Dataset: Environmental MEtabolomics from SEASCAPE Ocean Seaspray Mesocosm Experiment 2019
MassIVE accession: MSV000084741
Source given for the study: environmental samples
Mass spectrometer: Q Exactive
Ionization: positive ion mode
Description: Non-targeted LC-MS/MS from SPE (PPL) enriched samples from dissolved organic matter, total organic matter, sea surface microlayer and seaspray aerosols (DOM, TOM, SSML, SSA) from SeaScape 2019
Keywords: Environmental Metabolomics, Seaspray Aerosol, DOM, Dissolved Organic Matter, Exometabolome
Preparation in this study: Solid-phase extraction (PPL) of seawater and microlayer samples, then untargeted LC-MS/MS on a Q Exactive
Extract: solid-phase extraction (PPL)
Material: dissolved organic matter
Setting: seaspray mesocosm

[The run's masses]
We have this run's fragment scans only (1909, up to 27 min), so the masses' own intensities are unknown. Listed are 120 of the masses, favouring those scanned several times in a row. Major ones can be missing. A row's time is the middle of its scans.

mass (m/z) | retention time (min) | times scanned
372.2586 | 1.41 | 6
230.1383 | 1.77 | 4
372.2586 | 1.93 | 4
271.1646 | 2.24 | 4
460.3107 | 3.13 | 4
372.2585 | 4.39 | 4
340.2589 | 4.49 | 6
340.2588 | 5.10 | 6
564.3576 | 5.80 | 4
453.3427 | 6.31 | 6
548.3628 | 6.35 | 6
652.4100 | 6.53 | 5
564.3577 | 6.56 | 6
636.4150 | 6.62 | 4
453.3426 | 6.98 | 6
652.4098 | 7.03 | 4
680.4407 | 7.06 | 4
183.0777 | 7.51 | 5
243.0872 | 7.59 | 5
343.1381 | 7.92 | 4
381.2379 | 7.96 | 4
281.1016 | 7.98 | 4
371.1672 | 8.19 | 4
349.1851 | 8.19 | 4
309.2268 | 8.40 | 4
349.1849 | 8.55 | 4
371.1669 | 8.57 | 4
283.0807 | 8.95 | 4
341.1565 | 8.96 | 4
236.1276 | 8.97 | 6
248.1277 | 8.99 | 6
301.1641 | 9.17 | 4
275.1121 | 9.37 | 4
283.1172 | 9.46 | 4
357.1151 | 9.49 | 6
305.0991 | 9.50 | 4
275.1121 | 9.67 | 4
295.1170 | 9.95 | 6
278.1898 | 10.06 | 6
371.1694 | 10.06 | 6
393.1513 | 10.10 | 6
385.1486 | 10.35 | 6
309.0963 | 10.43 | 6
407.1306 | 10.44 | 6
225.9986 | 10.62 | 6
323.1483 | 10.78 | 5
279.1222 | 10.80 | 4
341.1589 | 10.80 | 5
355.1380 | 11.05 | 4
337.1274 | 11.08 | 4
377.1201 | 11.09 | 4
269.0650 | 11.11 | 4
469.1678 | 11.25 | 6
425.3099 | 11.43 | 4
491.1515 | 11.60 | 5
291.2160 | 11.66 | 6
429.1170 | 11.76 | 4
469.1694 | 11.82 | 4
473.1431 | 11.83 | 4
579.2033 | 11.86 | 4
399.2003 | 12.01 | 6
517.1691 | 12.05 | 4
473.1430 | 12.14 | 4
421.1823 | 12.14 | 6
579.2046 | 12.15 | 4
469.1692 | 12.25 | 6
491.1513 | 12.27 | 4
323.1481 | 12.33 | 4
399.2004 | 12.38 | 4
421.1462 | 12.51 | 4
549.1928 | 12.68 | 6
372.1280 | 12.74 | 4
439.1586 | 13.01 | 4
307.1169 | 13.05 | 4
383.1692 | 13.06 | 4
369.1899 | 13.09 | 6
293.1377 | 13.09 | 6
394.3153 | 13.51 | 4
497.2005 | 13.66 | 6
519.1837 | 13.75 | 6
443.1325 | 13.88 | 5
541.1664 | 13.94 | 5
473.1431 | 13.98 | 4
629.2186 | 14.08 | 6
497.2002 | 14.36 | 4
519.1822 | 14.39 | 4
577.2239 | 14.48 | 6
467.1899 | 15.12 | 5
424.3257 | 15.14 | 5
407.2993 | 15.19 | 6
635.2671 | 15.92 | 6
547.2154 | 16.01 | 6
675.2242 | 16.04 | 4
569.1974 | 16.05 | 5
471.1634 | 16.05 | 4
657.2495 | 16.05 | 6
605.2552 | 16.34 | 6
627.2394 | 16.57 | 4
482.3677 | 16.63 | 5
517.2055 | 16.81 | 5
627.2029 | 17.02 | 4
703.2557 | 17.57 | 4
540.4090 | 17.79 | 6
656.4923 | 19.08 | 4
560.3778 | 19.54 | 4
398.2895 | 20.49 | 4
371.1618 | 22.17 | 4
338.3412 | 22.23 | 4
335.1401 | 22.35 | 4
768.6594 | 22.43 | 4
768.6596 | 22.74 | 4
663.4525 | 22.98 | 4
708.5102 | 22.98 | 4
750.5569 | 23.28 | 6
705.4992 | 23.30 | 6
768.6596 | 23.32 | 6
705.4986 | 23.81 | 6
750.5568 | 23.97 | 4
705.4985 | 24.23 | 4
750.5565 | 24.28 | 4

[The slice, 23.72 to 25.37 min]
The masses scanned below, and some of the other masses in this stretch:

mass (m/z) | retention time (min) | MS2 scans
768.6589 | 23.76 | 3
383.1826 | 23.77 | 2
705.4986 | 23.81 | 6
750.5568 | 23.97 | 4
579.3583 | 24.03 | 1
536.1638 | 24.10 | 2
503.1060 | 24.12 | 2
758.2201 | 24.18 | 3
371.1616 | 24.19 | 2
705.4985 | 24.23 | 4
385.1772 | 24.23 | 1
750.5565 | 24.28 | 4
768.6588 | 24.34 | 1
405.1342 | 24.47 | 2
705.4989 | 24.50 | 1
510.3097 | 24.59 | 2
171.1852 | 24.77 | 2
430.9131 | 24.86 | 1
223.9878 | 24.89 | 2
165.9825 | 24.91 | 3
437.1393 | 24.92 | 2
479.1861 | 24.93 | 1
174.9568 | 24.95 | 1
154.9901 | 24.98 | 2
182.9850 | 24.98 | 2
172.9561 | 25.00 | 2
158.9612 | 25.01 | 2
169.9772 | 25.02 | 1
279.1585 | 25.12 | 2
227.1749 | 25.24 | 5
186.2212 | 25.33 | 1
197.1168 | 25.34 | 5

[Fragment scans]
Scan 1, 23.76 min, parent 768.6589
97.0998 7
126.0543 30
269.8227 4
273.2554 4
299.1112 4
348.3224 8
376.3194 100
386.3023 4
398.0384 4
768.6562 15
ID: Best ion formula, uncertain: C48H86N3O4+. Confidence 0.57.
Peaks: 768.6562 C48H86N3O4+ precursor; 376.3194 C24H42NO2+; 126.0543 C6H8NO2+

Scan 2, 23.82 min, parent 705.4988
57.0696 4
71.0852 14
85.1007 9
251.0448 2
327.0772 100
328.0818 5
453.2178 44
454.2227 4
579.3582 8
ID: Best ion formula, uncertain: C45H70O4P+. Confidence 0.67.
Possible structures for C45H69O4P [M+H]+ (probability): tris(2-nonylphenyl) phosphate, CCCCCCCCCc1ccccc1OP(=O)(Oc1ccccc1CCCCCCCCC)Oc1ccccc1CCCCCCCCC: 9%; tris[2-(7-methyloctyl)phenyl] phosphate, CC(C)CCCCCCc1ccccc1OP(=O)(Oc1ccccc1CCCCCCC(C)C)Oc1ccccc1CCCCCCC(C)C: 7%; tris(4-nonylphenyl) phosphate, CCCCCCCCCc1ccc(OP(=O)(Oc2ccc(CCCCCCCCC)cc2)Oc2ccc(CCCCCCCCC)cc2)cc1: 7%; CCCCCCC(C)(C)c1ccc(OP(=O)(Oc2ccc(C(C)(C)CCCCCC)cc2)Oc2ccc(C(C)(C)CCCCCC)cc2)cc1 (in silico): 4%; other: 73%
Peaks: 579.3582 C36H52O4P+; 453.2178 C27H34O4P+; 327.0772 C18H16O4P+; 85.1007 C6H13+; 71.0852 C5H11+

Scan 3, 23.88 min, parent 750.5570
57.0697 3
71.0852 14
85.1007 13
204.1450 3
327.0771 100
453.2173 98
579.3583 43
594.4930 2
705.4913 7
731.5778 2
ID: By mass alone: 85.1007 C6H13+, 71.0852 C5H11+.

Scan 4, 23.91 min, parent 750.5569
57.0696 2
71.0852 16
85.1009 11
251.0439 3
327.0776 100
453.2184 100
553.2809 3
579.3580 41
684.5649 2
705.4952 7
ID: By mass alone: 85.1009 C6H13+, 71.0852 C5H11+.

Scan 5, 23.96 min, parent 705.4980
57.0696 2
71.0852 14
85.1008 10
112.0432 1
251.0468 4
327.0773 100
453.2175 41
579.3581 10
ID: Best ion formula, uncertain: C45H70O4P+. Confidence 0.67.
Possible structures for C45H69O4P [M+H]+ (probability): tris(2-nonylphenyl) phosphate, CCCCCCCCCc1ccccc1OP(=O)(Oc1ccccc1CCCCCCCCC)Oc1ccccc1CCCCCCCCC: 9%; tris[2-(7-methyloctyl)phenyl] phosphate, CC(C)CCCCCCc1ccccc1OP(=O)(Oc1ccccc1CCCCCCC(C)C)Oc1ccccc1CCCCCCC(C)C: 7%; tris(4-nonylphenyl) phosphate, CCCCCCCCCc1ccc(OP(=O)(Oc2ccc(CCCCCCCCC)cc2)Oc2ccc(CCCCCCCCC)cc2)cc1: 7%; CCCCCCC(C)(C)c1ccc(OP(=O)(Oc2ccc(C(C)(C)CCCCCC)cc2)Oc2ccc(C(C)(C)CCCCCC)cc2)cc1 (in silico): 4%; other: 73%
Peaks: 579.3581 C36H52O4P+; 453.2175 C27H34O4P+; 327.0773 C18H16O4P+; 85.1008 C6H13+; 71.0852 C5H11+

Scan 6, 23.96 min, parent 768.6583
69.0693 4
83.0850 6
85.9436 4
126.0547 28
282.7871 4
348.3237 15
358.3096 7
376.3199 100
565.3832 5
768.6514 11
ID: Best ion formula, uncertain: C48H86N3O4+. Confidence 0.57.
Peaks: 768.6514 C48H86N3O4+ precursor; 376.3199 C24H42NO2+; 358.3096 C24H40NO+; 126.0547 C6H8NO2+; 83.0850 C6H11+; 69.0693 C5H9+

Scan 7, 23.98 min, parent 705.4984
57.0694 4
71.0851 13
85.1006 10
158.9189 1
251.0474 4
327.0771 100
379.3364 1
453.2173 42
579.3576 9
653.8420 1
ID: Best ion formula, uncertain: C45H70O4P+. Confidence 0.67.
Possible structures for C45H69O4P [M+H]+ (probability): tris(2-nonylphenyl) phosphate, CCCCCCCCCc1ccccc1OP(=O)(Oc1ccccc1CCCCCCCCC)Oc1ccccc1CCCCCCCCC: 9%; tris[2-(7-methyloctyl)phenyl] phosphate, CC(C)CCCCCCc1ccccc1OP(=O)(Oc1ccccc1CCCCCCC(C)C)Oc1ccccc1CCCCCCC(C)C: 7%; tris(4-nonylphenyl) phosphate, CCCCCCCCCc1ccc(OP(=O)(Oc2ccc(CCCCCCCCC)cc2)Oc2ccc(CCCCCCCCC)cc2)cc1: 7%; CCCCCCC(C)(C)c1ccc(OP(=O)(Oc2ccc(C(C)(C)CCCCCC)cc2)Oc2ccc(C(C)(C)CCCCCC)cc2)cc1 (in silico): 4%; other: 73%
Peaks: 579.3576 C36H52O4P+; 453.2173 C27H34O4P+; 327.0771 C18H16O4P+; 85.1006 C6H13+; 71.0851 C5H11+

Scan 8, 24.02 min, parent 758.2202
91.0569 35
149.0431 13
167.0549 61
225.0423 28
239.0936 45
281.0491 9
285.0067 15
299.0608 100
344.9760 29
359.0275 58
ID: Reads as siloxane background ion. Confidence 0.95.

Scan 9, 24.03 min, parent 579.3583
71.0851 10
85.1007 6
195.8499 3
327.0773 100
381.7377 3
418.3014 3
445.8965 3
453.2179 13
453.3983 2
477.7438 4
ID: By mass alone: 85.1007 C6H13+, 71.0851 C5H11+.

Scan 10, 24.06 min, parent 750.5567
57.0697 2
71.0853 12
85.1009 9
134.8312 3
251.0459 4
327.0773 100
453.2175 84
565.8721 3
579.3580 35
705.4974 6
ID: By mass alone: 85.1009 C6H13+, 71.0853 C5H11+. Candidate ion formulas, none certain: C47H77NO4P+, score 0.29.

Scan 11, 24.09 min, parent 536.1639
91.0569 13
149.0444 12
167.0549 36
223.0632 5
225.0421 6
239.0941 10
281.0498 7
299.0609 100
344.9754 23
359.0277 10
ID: Reads as siloxane background ion. Confidence 0.95.

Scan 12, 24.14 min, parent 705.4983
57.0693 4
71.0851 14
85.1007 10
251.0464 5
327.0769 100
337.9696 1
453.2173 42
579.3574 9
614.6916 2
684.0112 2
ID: Best ion formula, uncertain: C45H70O4P+. Confidence 0.67.
Possible structures for C45H69O4P [M+H]+ (probability): tris(2-nonylphenyl) phosphate, CCCCCCCCCc1ccccc1OP(=O)(Oc1ccccc1CCCCCCCCC)Oc1ccccc1CCCCCCCCC: 9%; tris[2-(7-methyloctyl)phenyl] phosphate, CC(C)CCCCCCc1ccccc1OP(=O)(Oc1ccccc1CCCCCCC(C)C)Oc1ccccc1CCCCCCC(C)C: 7%; tris(4-nonylphenyl) phosphate, CCCCCCCCCc1ccc(OP(=O)(Oc2ccc(CCCCCCCCC)cc2)Oc2ccc(CCCCCCCCC)cc2)cc1: 7%; CCCCCCC(C)(C)c1ccc(OP(=O)(Oc2ccc(C(C)(C)CCCCCC)cc2)Oc2ccc(C(C)(C)CCCCCC)cc2)cc1 (in silico): 4%; other: 73%
Peaks: 579.3574 C36H52O4P+; 453.2173 C27H34O4P+; 327.0769 C18H16O4P+; 251.0464 C12H12O4P+; 85.1007 C6H13+; 71.0851 C5H11+; 57.0693 C4H9+

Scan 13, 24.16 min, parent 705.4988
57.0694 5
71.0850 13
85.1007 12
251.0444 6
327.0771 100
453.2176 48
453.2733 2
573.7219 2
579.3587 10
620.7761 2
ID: Best ion formula, uncertain: C45H70O4P+. Confidence 0.67.
Possible structures for C45H69O4P [M+H]+ (probability): tris(2-nonylphenyl) phosphate, CCCCCCCCCc1ccccc1OP(=O)(Oc1ccccc1CCCCCCCCC)Oc1ccccc1CCCCCCCCC: 9%; tris[2-(7-methyloctyl)phenyl] phosphate, CC(C)CCCCCCc1ccccc1OP(=O)(Oc1ccccc1CCCCCCC(C)C)Oc1ccccc1CCCCCCC(C)C: 7%; tris(4-nonylphenyl) phosphate, CCCCCCCCCc1ccc(OP(=O)(Oc2ccc(CCCCCCCCC)cc2)Oc2ccc(CCCCCCCCC)cc2)cc1: 7%; CCCCCCC(C)(C)c1ccc(OP(=O)(Oc2ccc(C(C)(C)CCCCCC)cc2)Oc2ccc(C(C)(C)CCCCCC)cc2)cc1 (in silico): 4%; other: 73%
Peaks: 579.3587 C36H52O4P+; 453.2176 C27H34O4P+; 327.0771 C18H16O4P+; 85.1007 C6H13+; 71.0850 C5H11+; 57.0694 C4H9+

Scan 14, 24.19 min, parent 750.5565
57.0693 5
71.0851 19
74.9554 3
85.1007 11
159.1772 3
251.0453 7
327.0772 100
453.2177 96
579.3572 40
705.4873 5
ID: By mass alone: 85.1007 C6H13+, 71.0851 C5H11+, 57.0693 C4H9+. Candidate ion formulas, none certain: C47H77NO4P+, score 0.23.

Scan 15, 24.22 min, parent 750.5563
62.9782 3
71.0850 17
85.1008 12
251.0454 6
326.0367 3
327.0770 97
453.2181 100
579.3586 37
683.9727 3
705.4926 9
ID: By mass alone: 85.1008 C6H13+, 71.0850 C5H11+. Candidate ion formulas, none certain: C47H77NO4P+, score 0.18.

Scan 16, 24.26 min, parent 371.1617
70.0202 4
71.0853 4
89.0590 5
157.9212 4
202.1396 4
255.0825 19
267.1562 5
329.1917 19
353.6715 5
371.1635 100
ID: By mass alone: 89.0590 C4H9O2+, 71.0853 C5H11+.

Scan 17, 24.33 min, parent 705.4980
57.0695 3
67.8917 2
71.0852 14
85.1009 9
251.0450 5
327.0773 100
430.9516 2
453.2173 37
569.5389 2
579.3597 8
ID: Best ion formula, uncertain: C45H70O4P+. Confidence 0.67.
Possible structures for C45H69O4P [M+H]+ (probability): tris(2-nonylphenyl) phosphate, CCCCCCCCCc1ccccc1OP(=O)(Oc1ccccc1CCCCCCCCC)Oc1ccccc1CCCCCCCCC: 9%; tris[2-(7-methyloctyl)phenyl] phosphate, CC(C)CCCCCCc1ccccc1OP(=O)(Oc1ccccc1CCCCCCC(C)C)Oc1ccccc1CCCCCCC(C)C: 7%; tris(4-nonylphenyl) phosphate, CCCCCCCCCc1ccc(OP(=O)(Oc2ccc(CCCCCCCCC)cc2)Oc2ccc(CCCCCCCCC)cc2)cc1: 7%; CCCCCCC(C)(C)c1ccc(OP(=O)(Oc2ccc(C(C)(C)CCCCCC)cc2)Oc2ccc(C(C)(C)CCCCCC)cc2)cc1 (in silico): 4%; other: 73%
Peaks: 579.3597 C36H52O4P+; 453.2173 C27H34O4P+; 327.0773 C18H16O4P+; 251.0450 C12H12O4P+; 85.1009 C6H13+; 71.0852 C5H11+

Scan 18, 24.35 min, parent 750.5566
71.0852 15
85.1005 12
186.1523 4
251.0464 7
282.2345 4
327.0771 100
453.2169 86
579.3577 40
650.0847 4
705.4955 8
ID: By mass alone: 85.1005 C6H13+, 71.0852 C5H11+. Candidate ion formulas, none certain: C47H77NO4P+, score 0.21.

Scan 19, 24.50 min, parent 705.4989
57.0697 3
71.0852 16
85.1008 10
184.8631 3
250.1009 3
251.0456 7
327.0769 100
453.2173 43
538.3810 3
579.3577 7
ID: Best ion formula, uncertain: C45H70O4P+. Confidence 0.67.
Possible structures for C45H69O4P [M+H]+ (probability): tris(2-nonylphenyl) phosphate, CCCCCCCCCc1ccccc1OP(=O)(Oc1ccccc1CCCCCCCCC)Oc1ccccc1CCCCCCCCC: 9%; tris[2-(7-methyloctyl)phenyl] phosphate, CC(C)CCCCCCc1ccccc1OP(=O)(Oc1ccccc1CCCCCCC(C)C)Oc1ccccc1CCCCCCC(C)C: 7%; tris(4-nonylphenyl) phosphate, CCCCCCCCCc1ccc(OP(=O)(Oc2ccc(CCCCCCCCC)cc2)Oc2ccc(CCCCCCCCC)cc2)cc1: 7%; CCCCCCC(C)(C)c1ccc(OP(=O)(Oc2ccc(C(C)(C)CCCCCC)cc2)Oc2ccc(C(C)(C)CCCCCC)cc2)cc1 (in silico): 4%; other: 73%
Peaks: 579.3577 C36H52O4P+; 453.2173 C27H34O4P+; 327.0769 C18H16O4P+; 251.0456 C12H12O4P+; 85.1008 C6H13+; 71.0852 C5H11+

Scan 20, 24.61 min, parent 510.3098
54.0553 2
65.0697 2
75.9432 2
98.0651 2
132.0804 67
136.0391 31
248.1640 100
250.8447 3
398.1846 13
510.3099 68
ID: Likely Cyasorb, CCCCCCCCOc1ccc(-c2nc(-c3ccc(C)cc3C)nc(-c3ccc(C)cc3C)n2)c(O)c1 (C33H39N3O2, [M+H]+). Confidence 0.82.
Possible structures for C33H39N3O2 [M+H]+ (probability): Cyasorb, CCCCCCCCOc1ccc(-c2nc(-c3ccc(C)cc3C)nc(-c3ccc(C)cc3C)n2)c(O)c1: 82%; CCCCC(CC)COc1ccc(-c2nc(-c3ccc(C)cc3C)nc(-c3ccc(C)cc3C)n2)c(O)c1: 3%; other: 15%
Peaks: 510.3099 C33H40N3O2+ precursor; 398.1846 C25H24N3O2+; 248.1640 C15H22NO2+; 136.0391 C7H6NO2+; 132.0804 C9H10N+

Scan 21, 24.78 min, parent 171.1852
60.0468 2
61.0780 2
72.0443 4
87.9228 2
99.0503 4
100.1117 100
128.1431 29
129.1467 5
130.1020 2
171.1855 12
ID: Ion C10H23N2+, likely [M+H]+ of C10H22N2; structure open. Confidence 0.93.
Peaks: 171.1855 C10H23N2+ precursor; 128.1431 C8H18N+ (C2H5N lost); 100.1117 C6H14N+ (C4H9N lost)

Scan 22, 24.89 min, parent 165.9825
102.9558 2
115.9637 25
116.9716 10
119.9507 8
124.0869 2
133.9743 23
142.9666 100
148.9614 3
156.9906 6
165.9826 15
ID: Reads as inorganic or metal-containing ion. Confidence 0.80.

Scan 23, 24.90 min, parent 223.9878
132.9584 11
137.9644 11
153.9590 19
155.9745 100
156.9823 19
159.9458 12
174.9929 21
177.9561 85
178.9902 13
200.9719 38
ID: Reads as inorganic or metal-containing ion. Confidence 0.80.

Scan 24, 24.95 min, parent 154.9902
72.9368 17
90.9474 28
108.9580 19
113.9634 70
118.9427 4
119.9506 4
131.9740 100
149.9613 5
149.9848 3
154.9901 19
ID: Reads as inorganic or metal-containing ion. Confidence 0.80.

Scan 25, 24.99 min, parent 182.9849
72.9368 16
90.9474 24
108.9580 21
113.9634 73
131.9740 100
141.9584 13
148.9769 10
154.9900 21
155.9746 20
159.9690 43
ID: Reads as inorganic or metal-containing ion. Confidence 0.80.

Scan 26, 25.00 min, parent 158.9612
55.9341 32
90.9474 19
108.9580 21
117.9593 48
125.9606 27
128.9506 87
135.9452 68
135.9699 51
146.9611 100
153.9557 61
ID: Reads as inorganic or metal-containing ion. Confidence 0.80.

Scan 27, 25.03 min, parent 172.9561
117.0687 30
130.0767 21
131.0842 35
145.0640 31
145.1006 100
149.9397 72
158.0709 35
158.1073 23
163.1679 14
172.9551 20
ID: Reads as inorganic or metal-containing ion. A better scan would help confirm this. Confidence 0.78.

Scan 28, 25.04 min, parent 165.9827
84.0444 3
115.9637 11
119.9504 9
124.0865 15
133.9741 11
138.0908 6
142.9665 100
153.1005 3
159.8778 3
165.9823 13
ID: Reads as inorganic or metal-containing ion. Confidence 0.80.

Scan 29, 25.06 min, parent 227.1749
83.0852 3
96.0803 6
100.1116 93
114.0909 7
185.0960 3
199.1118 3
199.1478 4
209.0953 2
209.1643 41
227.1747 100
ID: Ion C12H23N2O2+, likely [M+H]+ of C12H22N2O2; structure open. Confidence 0.82.
Possible structures for C12H22N2O2 [M+H]+ (probability): 1,8-diazacyclotetradecane-2,7-dione, O=C1CCCCC(=O)NCCCCCCN1: 37%; other: 63%
Peaks: 227.1747 C12H23N2O2+ precursor; 209.1643 C12H21N2O+ (H2O lost); 114.0909 C6H12NO+; 100.1116 C6H14N+; 96.0803 C6H10N+

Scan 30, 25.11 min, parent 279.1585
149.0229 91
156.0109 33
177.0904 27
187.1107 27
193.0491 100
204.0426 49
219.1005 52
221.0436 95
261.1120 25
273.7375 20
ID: Best ion formula, uncertain: C16H23O4+.

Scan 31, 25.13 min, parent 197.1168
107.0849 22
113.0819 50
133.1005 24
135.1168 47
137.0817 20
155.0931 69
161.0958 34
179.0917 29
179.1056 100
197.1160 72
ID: Likely Loliolide, CC1(C)CC(O)CC2(C)OC(=O)C=C12 (C11H16O3, [M+H]+). Confidence 0.78.
Possible structures for C11H16O3 [M+H]+ (probability): Loliolide, CC1(C)CC(O)CC2(C)OC(=O)C=C12: 78%; other: 22%
Peaks: 197.1160 C11H17O3+ precursor; 179.1056 C11H15O2+ (H2O lost); 161.0958 C11H13O+ (2 H2O lost); 135.1168 C10H15+ (CH2O3 lost); 133.1005 C10H13+ (CH2O2 + H2O lost); 107.0849 C8H11+ (C3H6O3 lost)

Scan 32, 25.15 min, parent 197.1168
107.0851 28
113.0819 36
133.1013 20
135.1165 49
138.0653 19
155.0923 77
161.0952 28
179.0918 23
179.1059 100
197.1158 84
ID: Likely Loliolide, CC1(C)CC(O)CC2(C)OC(=O)C=C12 (C11H16O3, [M+H]+). Confidence 0.77.
Possible structures for C11H16O3 [M+H]+ (probability): Loliolide, CC1(C)CC(O)CC2(C)OC(=O)C=C12: 77%; other: 23%
Peaks: 197.1158 C11H17O3+ precursor; 179.1059 C11H15O2+ (H2O lost); 161.0952 C11H13O+ (2 H2O lost); 135.1165 C10H15+ (CH2O3 lost); 133.1013 C10H13+ (CH2O2 + H2O lost); 107.0851 C8H11+ (C3H6O3 lost)

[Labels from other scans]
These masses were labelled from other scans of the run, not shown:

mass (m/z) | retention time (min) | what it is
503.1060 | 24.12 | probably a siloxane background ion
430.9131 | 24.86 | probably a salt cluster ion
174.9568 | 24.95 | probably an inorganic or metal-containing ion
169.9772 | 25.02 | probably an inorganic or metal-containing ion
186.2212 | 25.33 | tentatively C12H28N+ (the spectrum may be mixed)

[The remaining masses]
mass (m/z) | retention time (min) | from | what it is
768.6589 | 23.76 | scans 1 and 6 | tentatively C48H86N3O4+
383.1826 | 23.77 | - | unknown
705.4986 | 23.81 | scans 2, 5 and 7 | tentatively C45H70O4P+
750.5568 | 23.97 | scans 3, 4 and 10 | unknown
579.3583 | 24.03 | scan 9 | unknown
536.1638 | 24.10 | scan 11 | probably a siloxane background ion
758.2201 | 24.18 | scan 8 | probably a siloxane background ion
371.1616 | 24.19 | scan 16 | unknown
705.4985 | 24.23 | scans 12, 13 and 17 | tentatively C45H70O4P+
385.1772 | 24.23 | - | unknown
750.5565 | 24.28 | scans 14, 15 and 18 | unknown
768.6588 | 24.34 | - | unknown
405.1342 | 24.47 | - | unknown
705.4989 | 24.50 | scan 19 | tentatively C45H70O4P+
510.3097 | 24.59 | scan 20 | likely Cyasorb, C33H39N3O2 [M+H]+, usually a lab contaminant
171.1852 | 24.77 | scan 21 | probably C10H22N2 [M+H]+
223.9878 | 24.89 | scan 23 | probably an inorganic or metal-containing ion
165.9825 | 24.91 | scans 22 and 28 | probably an inorganic or metal-containing ion
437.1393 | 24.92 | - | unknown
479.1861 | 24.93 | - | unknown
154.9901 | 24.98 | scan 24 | probably an inorganic or metal-containing ion
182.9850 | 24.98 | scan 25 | probably an inorganic or metal-containing ion
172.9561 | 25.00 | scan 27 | probably an inorganic or metal-containing ion
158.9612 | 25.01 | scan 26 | probably an inorganic or metal-containing ion
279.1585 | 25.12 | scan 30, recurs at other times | tentatively C16H23O4+ (perhaps background, or a peak's tail)
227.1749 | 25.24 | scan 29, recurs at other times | probably C12H22N2O2 [M+H]+ (perhaps background, or a peak's tail)
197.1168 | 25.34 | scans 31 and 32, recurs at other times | likely Loliolide, C11H16O3 [M+H]+ (perhaps background, or a peak's tail)